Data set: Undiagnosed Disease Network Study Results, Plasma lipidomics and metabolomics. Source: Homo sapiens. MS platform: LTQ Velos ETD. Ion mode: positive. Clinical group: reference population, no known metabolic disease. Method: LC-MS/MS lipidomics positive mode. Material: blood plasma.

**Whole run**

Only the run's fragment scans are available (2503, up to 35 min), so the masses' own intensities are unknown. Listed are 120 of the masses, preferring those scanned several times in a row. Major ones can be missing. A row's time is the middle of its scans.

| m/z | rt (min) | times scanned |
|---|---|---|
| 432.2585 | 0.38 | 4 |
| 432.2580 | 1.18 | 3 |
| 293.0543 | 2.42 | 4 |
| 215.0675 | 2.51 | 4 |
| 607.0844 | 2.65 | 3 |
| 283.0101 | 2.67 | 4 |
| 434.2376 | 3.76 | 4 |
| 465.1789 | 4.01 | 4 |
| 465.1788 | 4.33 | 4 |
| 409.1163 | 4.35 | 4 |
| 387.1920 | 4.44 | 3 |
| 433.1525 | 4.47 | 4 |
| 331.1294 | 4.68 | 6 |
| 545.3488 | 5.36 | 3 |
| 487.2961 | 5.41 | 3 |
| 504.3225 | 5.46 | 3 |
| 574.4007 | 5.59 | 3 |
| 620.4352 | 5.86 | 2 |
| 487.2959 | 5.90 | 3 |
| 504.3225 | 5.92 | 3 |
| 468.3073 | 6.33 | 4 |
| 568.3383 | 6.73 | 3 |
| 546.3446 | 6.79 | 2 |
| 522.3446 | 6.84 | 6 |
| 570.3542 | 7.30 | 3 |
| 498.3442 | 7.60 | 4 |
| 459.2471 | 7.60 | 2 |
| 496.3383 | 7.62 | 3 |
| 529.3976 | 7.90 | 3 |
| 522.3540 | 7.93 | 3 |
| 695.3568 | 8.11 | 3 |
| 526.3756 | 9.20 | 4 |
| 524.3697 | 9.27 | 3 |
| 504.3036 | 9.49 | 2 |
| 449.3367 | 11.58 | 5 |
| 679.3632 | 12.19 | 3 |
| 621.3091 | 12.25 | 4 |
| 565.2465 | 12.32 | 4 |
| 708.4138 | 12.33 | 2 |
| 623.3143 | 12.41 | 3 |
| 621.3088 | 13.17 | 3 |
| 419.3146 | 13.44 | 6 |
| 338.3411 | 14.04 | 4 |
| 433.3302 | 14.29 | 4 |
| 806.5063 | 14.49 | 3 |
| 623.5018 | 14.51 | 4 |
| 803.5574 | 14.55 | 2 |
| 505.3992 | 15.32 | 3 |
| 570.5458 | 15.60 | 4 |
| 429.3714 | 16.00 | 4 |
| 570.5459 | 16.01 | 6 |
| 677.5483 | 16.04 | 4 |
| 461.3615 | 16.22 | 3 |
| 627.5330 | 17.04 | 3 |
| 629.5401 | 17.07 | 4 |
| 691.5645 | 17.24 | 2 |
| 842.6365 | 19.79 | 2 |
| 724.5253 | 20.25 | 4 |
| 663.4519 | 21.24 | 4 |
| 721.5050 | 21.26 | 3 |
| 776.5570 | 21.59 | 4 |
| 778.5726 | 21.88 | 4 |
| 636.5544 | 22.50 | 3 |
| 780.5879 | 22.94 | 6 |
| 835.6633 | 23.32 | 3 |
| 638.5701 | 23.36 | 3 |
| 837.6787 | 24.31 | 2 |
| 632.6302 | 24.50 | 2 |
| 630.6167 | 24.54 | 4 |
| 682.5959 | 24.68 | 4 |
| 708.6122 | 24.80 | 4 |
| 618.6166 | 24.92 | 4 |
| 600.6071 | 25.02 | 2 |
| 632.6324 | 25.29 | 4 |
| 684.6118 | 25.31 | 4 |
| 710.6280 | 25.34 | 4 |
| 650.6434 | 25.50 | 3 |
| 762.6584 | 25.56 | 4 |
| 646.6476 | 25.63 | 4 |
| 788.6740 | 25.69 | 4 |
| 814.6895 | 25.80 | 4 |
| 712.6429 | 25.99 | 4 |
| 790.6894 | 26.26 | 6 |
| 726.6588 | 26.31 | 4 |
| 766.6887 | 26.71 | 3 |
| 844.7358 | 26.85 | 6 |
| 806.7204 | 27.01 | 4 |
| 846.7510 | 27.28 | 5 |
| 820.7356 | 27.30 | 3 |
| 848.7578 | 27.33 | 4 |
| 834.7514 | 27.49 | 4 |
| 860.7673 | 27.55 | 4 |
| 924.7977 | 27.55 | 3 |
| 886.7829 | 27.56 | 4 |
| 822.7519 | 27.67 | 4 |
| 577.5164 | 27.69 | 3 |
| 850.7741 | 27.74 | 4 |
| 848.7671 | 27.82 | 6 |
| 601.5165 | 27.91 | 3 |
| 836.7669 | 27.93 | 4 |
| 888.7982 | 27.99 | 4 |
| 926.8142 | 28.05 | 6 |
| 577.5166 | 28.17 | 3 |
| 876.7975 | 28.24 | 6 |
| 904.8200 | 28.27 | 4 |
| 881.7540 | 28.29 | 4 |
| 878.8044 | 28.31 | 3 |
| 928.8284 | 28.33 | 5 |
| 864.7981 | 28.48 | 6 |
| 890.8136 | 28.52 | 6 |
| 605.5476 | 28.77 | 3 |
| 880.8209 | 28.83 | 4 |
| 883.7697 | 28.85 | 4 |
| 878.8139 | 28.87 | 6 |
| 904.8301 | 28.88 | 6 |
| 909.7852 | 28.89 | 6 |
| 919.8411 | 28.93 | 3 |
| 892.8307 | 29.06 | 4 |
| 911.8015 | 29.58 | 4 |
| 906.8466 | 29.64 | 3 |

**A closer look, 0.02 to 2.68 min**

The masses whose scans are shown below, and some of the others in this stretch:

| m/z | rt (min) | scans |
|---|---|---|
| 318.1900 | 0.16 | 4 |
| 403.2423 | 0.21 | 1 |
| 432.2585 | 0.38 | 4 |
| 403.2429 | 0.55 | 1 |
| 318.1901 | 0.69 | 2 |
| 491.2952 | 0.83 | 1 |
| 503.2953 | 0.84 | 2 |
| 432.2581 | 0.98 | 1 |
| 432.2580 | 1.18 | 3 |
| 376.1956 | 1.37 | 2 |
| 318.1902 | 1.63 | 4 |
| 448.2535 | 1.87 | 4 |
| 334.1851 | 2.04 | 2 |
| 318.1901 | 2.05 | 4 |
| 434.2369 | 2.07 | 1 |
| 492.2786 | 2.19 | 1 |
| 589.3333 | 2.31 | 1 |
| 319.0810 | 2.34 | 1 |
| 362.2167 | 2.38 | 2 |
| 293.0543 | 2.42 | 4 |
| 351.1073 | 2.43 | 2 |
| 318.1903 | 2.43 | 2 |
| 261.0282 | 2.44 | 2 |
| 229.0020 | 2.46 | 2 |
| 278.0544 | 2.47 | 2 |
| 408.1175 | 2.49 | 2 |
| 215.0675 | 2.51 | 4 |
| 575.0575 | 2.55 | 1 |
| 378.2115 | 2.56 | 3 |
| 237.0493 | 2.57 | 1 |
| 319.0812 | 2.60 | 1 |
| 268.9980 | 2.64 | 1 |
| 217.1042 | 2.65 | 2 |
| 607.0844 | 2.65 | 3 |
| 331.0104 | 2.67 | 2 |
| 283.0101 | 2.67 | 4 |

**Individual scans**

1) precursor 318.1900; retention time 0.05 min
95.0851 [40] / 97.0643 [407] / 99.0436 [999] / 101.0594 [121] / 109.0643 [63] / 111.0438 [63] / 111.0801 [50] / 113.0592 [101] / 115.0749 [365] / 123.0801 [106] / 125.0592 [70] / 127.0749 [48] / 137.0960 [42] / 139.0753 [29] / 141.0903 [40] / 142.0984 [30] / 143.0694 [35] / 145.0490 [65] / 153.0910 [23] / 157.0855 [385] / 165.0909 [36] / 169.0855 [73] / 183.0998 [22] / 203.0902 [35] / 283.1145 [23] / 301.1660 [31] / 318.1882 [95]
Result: Ion formula C15H28NO6+; adduct and structure open. Estimated probability 0.98.
Peaks:
- m/z 95.0851 C7H11+
- m/z 97.0643 C6H9O+
- m/z 99.0436 C5H7O2+
- m/z 101.0594 C5H9O2+
- m/z 109.0643 C7H9O+
- m/z 111.0438 C6H7O2+
- m/z 111.0801 C7H11O+
- m/z 113.0592 C6H9O2+
- m/z 115.0749 C6H11O2+
- m/z 123.0801 C8H11O+
- m/z 125.0592 C7H9O2+
- m/z 127.0749 C7H11O2+
- m/z 137.0960 C9H13O+
- m/z 145.0490 C6H9O4+
- m/z 157.0855 C8H13O3+
- m/z 169.0855 C9H13O3+
- m/z 318.1882 C15H28NO6+ precursor

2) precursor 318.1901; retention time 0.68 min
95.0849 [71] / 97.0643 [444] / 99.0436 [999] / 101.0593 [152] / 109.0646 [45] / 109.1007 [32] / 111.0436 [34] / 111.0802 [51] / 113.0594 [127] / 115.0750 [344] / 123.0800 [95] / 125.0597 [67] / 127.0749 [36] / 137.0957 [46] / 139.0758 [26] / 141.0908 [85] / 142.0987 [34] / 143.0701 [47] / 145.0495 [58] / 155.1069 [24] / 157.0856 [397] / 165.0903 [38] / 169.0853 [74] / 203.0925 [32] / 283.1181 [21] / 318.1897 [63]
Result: Ion formula C15H28NO6+; adduct and structure open. Estimated probability 0.99.
Peaks:
- m/z 95.0849 C7H11+
- m/z 97.0643 C6H9O+
- m/z 99.0436 C5H7O2+
- m/z 101.0593 C5H9O2+
- m/z 109.0646 C7H9O+
- m/z 111.0802 C7H11O+
- m/z 113.0594 C6H9O2+
- m/z 115.0750 C6H11O2+
- m/z 123.0800 C8H11O+
- m/z 125.0597 C7H9O2+
- m/z 137.0957 C9H13O+
- m/z 141.0908 C8H13O2+
- m/z 143.0701 C7H11O3+
- m/z 145.0495 C6H9O4+
- m/z 157.0856 C8H13O3+
- m/z 169.0853 C9H13O3+
- m/z 318.1897 C15H28NO6+ precursor

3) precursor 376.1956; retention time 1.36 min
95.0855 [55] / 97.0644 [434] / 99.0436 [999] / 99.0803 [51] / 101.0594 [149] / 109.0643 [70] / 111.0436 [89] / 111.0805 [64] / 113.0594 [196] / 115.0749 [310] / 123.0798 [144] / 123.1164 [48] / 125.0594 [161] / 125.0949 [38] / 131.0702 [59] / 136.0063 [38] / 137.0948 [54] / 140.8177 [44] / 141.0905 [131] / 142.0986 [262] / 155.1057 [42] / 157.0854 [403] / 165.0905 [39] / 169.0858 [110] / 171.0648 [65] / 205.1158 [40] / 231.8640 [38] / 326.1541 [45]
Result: Ion formula C17H30NO8+; adduct and structure open. Estimated probability 0.94.
Peaks:
- m/z 95.0855 C7H11+
- m/z 97.0644 C6H9O+
- m/z 99.0436 C5H7O2+
- m/z 99.0803 C6H11O+
- m/z 101.0594 C5H9O2+
- m/z 109.0643 C7H9O+
- m/z 111.0436 C6H7O2+
- m/z 111.0805 C7H11O+
- m/z 113.0594 C6H9O2+
- m/z 115.0749 C6H11O2+
- m/z 123.0798 C8H11O+
- m/z 123.1164 C9H15+
- m/z 125.0594 C7H9O2+
- m/z 131.0702 C6H11O3+
- m/z 141.0905 C8H13O2+
- m/z 155.1057 C9H15O2+
- m/z 157.0854 C8H13O3+
- m/z 169.0858 C9H13O3+
- m/z 171.0648 C8H11O4+

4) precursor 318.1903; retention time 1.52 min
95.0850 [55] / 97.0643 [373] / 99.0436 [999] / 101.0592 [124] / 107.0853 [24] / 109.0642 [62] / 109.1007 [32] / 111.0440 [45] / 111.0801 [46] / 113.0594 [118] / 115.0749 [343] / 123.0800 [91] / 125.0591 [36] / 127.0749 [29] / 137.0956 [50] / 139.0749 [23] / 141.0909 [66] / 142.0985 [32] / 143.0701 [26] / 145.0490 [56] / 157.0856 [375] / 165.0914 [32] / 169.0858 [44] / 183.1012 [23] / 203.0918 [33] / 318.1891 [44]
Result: Ion formula C15H28NO6+; adduct and structure open. Estimated probability 0.99.
Peaks:
- m/z 95.0850 C7H11+
- m/z 97.0643 C6H9O+
- m/z 99.0436 C5H7O2+
- m/z 101.0592 C5H9O2+
- m/z 109.0642 C7H9O+
- m/z 111.0440 C6H7O2+
- m/z 111.0801 C7H11O+
- m/z 113.0594 C6H9O2+
- m/z 115.0749 C6H11O2+
- m/z 123.0800 C8H11O+
- m/z 137.0956 C9H13O+
- m/z 141.0909 C8H13O2+
- m/z 145.0490 C6H9O4+
- m/z 157.0856 C8H13O3+
- m/z 169.0858 C9H13O3+
- m/z 318.1891 C15H28NO6+ precursor

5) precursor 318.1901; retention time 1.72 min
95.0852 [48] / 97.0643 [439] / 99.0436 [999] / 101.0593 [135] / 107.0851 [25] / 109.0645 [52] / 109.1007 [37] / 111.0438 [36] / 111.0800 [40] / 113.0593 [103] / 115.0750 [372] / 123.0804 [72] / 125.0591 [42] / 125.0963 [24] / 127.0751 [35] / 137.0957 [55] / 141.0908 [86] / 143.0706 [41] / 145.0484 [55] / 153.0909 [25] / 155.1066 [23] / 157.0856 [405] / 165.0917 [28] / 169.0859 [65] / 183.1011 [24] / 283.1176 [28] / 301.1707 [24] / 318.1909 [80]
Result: Ion C15H28NO6+, likely [M+NH4]+ of C15H24O6; structure open. Estimated probability 0.93.
Peaks:
- m/z 95.0852 C7H11+
- m/z 97.0643 C6H9O+
- m/z 99.0436 C5H7O2+
- m/z 101.0593 C5H9O2+
- m/z 109.0645 C7H9O+
- m/z 111.0800 C7H11O+
- m/z 113.0593 C6H9O2+
- m/z 115.0750 C6H11O2+
- m/z 123.0804 C8H11O+
- m/z 125.0591 C7H9O2+
- m/z 137.0957 C9H13O+
- m/z 141.0908 C8H13O2+
- m/z 143.0706 C7H11O3+
- m/z 145.0484 C6H9O4+
- m/z 157.0856 C8H13O3+
- m/z 169.0859 C9H13O3+
- m/z 318.1909 C15H28NO6+ precursor

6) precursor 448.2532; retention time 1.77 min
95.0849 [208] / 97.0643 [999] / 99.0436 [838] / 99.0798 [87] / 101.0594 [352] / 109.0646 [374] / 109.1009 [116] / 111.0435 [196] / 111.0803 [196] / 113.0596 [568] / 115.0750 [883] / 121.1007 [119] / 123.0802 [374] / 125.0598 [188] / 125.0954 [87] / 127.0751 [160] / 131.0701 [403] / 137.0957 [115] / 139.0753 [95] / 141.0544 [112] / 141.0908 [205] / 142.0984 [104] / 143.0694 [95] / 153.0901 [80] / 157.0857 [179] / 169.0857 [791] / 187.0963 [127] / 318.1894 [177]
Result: Ion formula probably C21H38NO9+. Estimated probability 0.59.
Peaks:
- m/z 95.0849 C7H11+
- m/z 97.0643 C6H9O+
- m/z 99.0436 C5H7O2+
- m/z 99.0798 C6H11O+
- m/z 101.0594 C5H9O2+
- m/z 109.0646 C7H9O+
- m/z 109.1009 C8H13+
- m/z 111.0435 C6H7O2+
- m/z 111.0803 C7H11O+
- m/z 113.0596 C6H9O2+
- m/z 115.0750 C6H11O2+
- m/z 121.1007 C9H13+
- m/z 123.0802 C8H11O+
- m/z 125.0598 C7H9O2+
- m/z 125.0954 C8H13O+
- m/z 127.0751 C7H11O2+
- m/z 131.0701 C6H11O3+
- m/z 137.0957 C9H13O+
- m/z 139.0753 C8H11O2+
- m/z 141.0544 C7H9O3+
- m/z 141.0908 C8H13O2+
- m/z 143.0694 C7H11O3+
- m/z 153.0901 C9H13O2+
- m/z 157.0857 C8H13O3+
- m/z 169.0857 C9H13O3+
- m/z 187.0963 C9H15O4+
- m/z 318.1894 C15H28NO6+

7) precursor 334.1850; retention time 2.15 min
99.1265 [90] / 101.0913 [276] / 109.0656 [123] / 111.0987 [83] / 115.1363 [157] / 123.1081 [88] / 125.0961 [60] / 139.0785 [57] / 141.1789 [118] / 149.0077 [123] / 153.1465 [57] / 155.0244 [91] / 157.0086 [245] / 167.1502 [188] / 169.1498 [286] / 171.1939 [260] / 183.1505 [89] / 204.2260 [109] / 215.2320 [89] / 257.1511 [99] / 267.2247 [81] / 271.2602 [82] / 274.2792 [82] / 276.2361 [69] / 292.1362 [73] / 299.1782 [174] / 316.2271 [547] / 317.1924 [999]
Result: Ion formula C15H28NO7+; adduct and structure open. A better scan would help confirm this. Some main peaks are unassigned, so the spectrum may be mixed.

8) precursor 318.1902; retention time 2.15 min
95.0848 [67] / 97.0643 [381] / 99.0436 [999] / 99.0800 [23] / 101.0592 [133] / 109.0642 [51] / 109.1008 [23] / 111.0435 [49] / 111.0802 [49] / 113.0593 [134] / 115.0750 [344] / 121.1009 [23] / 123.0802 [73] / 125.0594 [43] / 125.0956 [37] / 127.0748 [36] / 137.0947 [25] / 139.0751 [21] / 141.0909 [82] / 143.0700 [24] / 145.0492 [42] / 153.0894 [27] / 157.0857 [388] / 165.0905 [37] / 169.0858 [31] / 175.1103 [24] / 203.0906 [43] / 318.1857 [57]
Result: Ion formula C15H28NO6+; adduct and structure open. Estimated probability 0.99.
Peaks:
- m/z 95.0848 C7H11+
- m/z 97.0643 C6H9O+
- m/z 99.0436 C5H7O2+
- m/z 101.0592 C5H9O2+
- m/z 109.0642 C7H9O+
- m/z 111.0435 C6H7O2+
- m/z 111.0802 C7H11O+
- m/z 113.0593 C6H9O2+
- m/z 115.0750 C6H11O2+
- m/z 123.0802 C8H11O+
- m/z 125.0594 C7H9O2+
- m/z 141.0909 C8H13O2+
- m/z 145.0492 C6H9O4+
- m/z 157.0857 C8H13O3+
- m/z 203.0906 C9H15O5+

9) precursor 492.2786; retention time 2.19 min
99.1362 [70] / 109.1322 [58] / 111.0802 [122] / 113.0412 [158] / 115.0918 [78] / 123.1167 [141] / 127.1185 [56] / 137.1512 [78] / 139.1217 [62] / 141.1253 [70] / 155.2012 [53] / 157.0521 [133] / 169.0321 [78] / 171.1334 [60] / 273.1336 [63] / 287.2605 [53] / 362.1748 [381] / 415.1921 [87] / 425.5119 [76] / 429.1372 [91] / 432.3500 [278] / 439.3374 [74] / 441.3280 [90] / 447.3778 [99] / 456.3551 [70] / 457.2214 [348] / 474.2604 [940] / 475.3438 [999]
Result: Ion formula C23H42NO10+; adduct and structure open. A better scan would help confirm this. Some main peaks are unassigned, so the spectrum may be mixed.

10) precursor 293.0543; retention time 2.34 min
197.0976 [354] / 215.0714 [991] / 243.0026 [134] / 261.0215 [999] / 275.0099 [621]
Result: Likely inorganic or metal-containing ion. A better scan would help confirm this. Estimated probability 0.78.

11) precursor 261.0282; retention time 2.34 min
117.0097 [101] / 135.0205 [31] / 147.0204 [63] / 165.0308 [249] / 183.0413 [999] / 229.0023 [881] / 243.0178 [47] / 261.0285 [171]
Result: Likely metal adduct ion. Estimated probability 0.72.

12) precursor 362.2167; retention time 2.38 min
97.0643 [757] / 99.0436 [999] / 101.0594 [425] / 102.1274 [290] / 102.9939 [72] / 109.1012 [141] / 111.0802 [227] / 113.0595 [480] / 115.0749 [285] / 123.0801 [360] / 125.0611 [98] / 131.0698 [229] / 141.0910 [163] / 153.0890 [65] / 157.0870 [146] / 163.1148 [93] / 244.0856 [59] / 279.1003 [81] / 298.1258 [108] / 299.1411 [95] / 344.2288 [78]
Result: Ion formula C17H32NO7+; adduct and structure open. Estimated probability 0.97.
Peaks:
- m/z 97.0643 C6H9O+
- m/z 99.0436 C5H7O2+
- m/z 101.0594 C5H9O2+
- m/z 109.1012 C8H13+
- m/z 111.0802 C7H11O+
- m/z 113.0595 C6H9O2+
- m/z 115.0749 C6H11O2+
- m/z 123.0801 C8H11O+
- m/z 131.0698 C6H11O3+
- m/z 141.0910 C8H13O2+

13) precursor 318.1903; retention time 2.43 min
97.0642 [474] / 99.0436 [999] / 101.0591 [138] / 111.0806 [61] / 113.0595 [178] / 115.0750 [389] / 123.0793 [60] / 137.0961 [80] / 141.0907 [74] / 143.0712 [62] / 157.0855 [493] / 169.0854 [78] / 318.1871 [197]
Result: Ion C15H28NO6+, likely [M+NH4]+ of C15H24O6; structure open. Estimated probability 0.93.
Peaks:
- m/z 97.0642 C6H9O+
- m/z 99.0436 C5H7O2+
- m/z 101.0591 C5H9O2+
- m/z 111.0806 C7H11O+
- m/z 113.0595 C6H9O2+
- m/z 115.0750 C6H11O2+
- m/z 123.0793 C8H11O+
- m/z 137.0961 C9H13O+
- m/z 141.0907 C8H13O2+
- m/z 157.0855 C8H13O3+
- m/z 169.0854 C9H13O3+
- m/z 318.1871 C15H28NO6+ precursor

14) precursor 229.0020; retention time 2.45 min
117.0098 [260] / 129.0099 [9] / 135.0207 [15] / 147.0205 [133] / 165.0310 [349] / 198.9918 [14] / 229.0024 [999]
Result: Ion formula probably C5H11O6P2+. Estimated probability 0.58.
Candidates for C5H10O6P2 [M+H]+, with the chance of each:
- OP1OCC2(CO1)COP(O)OC2 0.36
- OP(O)OCC12COP(OC1)OC2 0.09
- O=P(O)(O)CC12COP(OC1)OC2 0.03
- something else 0.52
Peaks:
- m/z 135.0207 C4H8O3P+ (CH3O3P lost)
- m/z 147.0205 C5H8O3P+ (H3O3P lost)
- m/z 198.9918 C4H9O5P2+ (CH2O lost)
- m/z 229.0024 C5H11O6P2+ precursor

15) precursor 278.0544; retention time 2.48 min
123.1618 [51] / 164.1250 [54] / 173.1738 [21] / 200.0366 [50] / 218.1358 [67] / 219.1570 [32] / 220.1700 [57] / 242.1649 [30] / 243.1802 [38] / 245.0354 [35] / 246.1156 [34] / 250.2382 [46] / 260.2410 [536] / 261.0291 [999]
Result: Ion formula probably C6H18NO7P2+. Estimated probability 0.52.
Peaks:
- m/z 261.0291 C6H15O7P2+ (NH3 lost)

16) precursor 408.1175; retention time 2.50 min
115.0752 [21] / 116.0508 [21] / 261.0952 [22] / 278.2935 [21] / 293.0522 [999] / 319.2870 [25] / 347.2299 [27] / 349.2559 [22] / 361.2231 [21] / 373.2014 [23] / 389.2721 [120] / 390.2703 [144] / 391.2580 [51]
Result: Formula candidates: C16H21F3N3O4S+, score 0.92. Top candidate: [M+H]+ of C16H20F3N3O4S. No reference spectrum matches.

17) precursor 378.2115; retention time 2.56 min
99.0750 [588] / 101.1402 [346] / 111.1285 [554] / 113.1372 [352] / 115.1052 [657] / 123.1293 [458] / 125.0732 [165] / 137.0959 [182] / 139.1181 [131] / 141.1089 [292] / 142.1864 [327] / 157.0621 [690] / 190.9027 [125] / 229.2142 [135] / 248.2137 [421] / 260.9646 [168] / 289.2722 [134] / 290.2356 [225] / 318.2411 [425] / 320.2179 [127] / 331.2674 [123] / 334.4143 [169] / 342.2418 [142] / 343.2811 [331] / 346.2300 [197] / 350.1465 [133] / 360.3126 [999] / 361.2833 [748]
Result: Ion formula probably C17H32NO8+. Another ion of the same compound would help confirm this.

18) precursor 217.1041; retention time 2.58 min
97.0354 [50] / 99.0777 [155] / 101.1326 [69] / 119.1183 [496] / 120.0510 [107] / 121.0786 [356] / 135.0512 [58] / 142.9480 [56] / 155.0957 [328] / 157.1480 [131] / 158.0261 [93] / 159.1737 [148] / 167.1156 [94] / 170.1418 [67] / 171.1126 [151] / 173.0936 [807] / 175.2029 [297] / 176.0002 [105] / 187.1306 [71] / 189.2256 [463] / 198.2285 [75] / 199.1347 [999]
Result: Low-mass fragments fit 171.1126 C8H15N2O2+. No formula scored well. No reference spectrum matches.

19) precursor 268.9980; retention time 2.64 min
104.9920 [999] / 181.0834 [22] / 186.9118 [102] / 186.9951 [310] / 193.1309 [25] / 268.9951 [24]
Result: Ion formula probably C10H7Cl2N4O+. A better scan would help confirm this. Some main peaks are unassigned, so the spectrum may be mixed.

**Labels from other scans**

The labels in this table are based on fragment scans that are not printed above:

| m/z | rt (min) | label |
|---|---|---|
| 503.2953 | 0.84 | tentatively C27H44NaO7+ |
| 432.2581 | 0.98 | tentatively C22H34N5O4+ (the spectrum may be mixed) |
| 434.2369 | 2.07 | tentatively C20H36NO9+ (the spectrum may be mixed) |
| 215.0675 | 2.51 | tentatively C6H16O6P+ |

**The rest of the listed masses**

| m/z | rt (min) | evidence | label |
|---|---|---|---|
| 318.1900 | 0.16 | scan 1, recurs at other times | C15H28NO6+ (perhaps background, or a peak's tail) |
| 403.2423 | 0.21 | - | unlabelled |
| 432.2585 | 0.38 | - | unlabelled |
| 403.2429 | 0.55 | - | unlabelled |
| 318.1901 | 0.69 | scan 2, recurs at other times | C15H28NO6+ (perhaps background, or a peak's tail) |
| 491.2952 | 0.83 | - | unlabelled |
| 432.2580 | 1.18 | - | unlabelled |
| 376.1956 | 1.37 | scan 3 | C17H30NO8+ |
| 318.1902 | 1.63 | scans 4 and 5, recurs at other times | probably C15H24O6 [M+NH4]+ (perhaps background, or a peak's tail) |
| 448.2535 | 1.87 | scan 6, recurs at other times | tentatively C21H38NO9+ (perhaps background, or a peak's tail) |
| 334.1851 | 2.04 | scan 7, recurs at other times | probably C15H28NO7+ (the spectrum may be mixed) (perhaps background, or a peak's tail) |
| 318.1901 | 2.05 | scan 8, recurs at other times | C15H28NO6+ (perhaps background, or a peak's tail) |
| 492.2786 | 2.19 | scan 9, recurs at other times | probably C23H42NO10+ (the spectrum may be mixed) (perhaps background, or a peak's tail) |
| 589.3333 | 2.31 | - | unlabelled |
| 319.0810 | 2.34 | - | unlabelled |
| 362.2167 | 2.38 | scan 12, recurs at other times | C17H32NO7+ (perhaps background, or a peak's tail) |
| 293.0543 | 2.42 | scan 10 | probably an inorganic or metal-containing ion |
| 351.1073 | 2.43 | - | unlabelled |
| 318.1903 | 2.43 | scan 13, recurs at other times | probably C15H24O6 [M+NH4]+ (perhaps background, or a peak's tail) |
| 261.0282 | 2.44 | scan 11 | probably a metal adduct ion |
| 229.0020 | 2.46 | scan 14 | tentatively C5H11O6P2+ |
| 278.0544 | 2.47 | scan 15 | tentatively C6H18NO7P2+ |
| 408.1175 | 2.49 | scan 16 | unlabelled |
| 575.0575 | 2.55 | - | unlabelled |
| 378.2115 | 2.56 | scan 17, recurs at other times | tentatively C17H32NO8+ (perhaps background, or a peak's tail) |
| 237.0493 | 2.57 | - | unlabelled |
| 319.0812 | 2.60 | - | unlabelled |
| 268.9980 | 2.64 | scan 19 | tentatively C10H7Cl2N4O+ (the spectrum may be mixed) |
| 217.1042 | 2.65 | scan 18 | unlabelled |
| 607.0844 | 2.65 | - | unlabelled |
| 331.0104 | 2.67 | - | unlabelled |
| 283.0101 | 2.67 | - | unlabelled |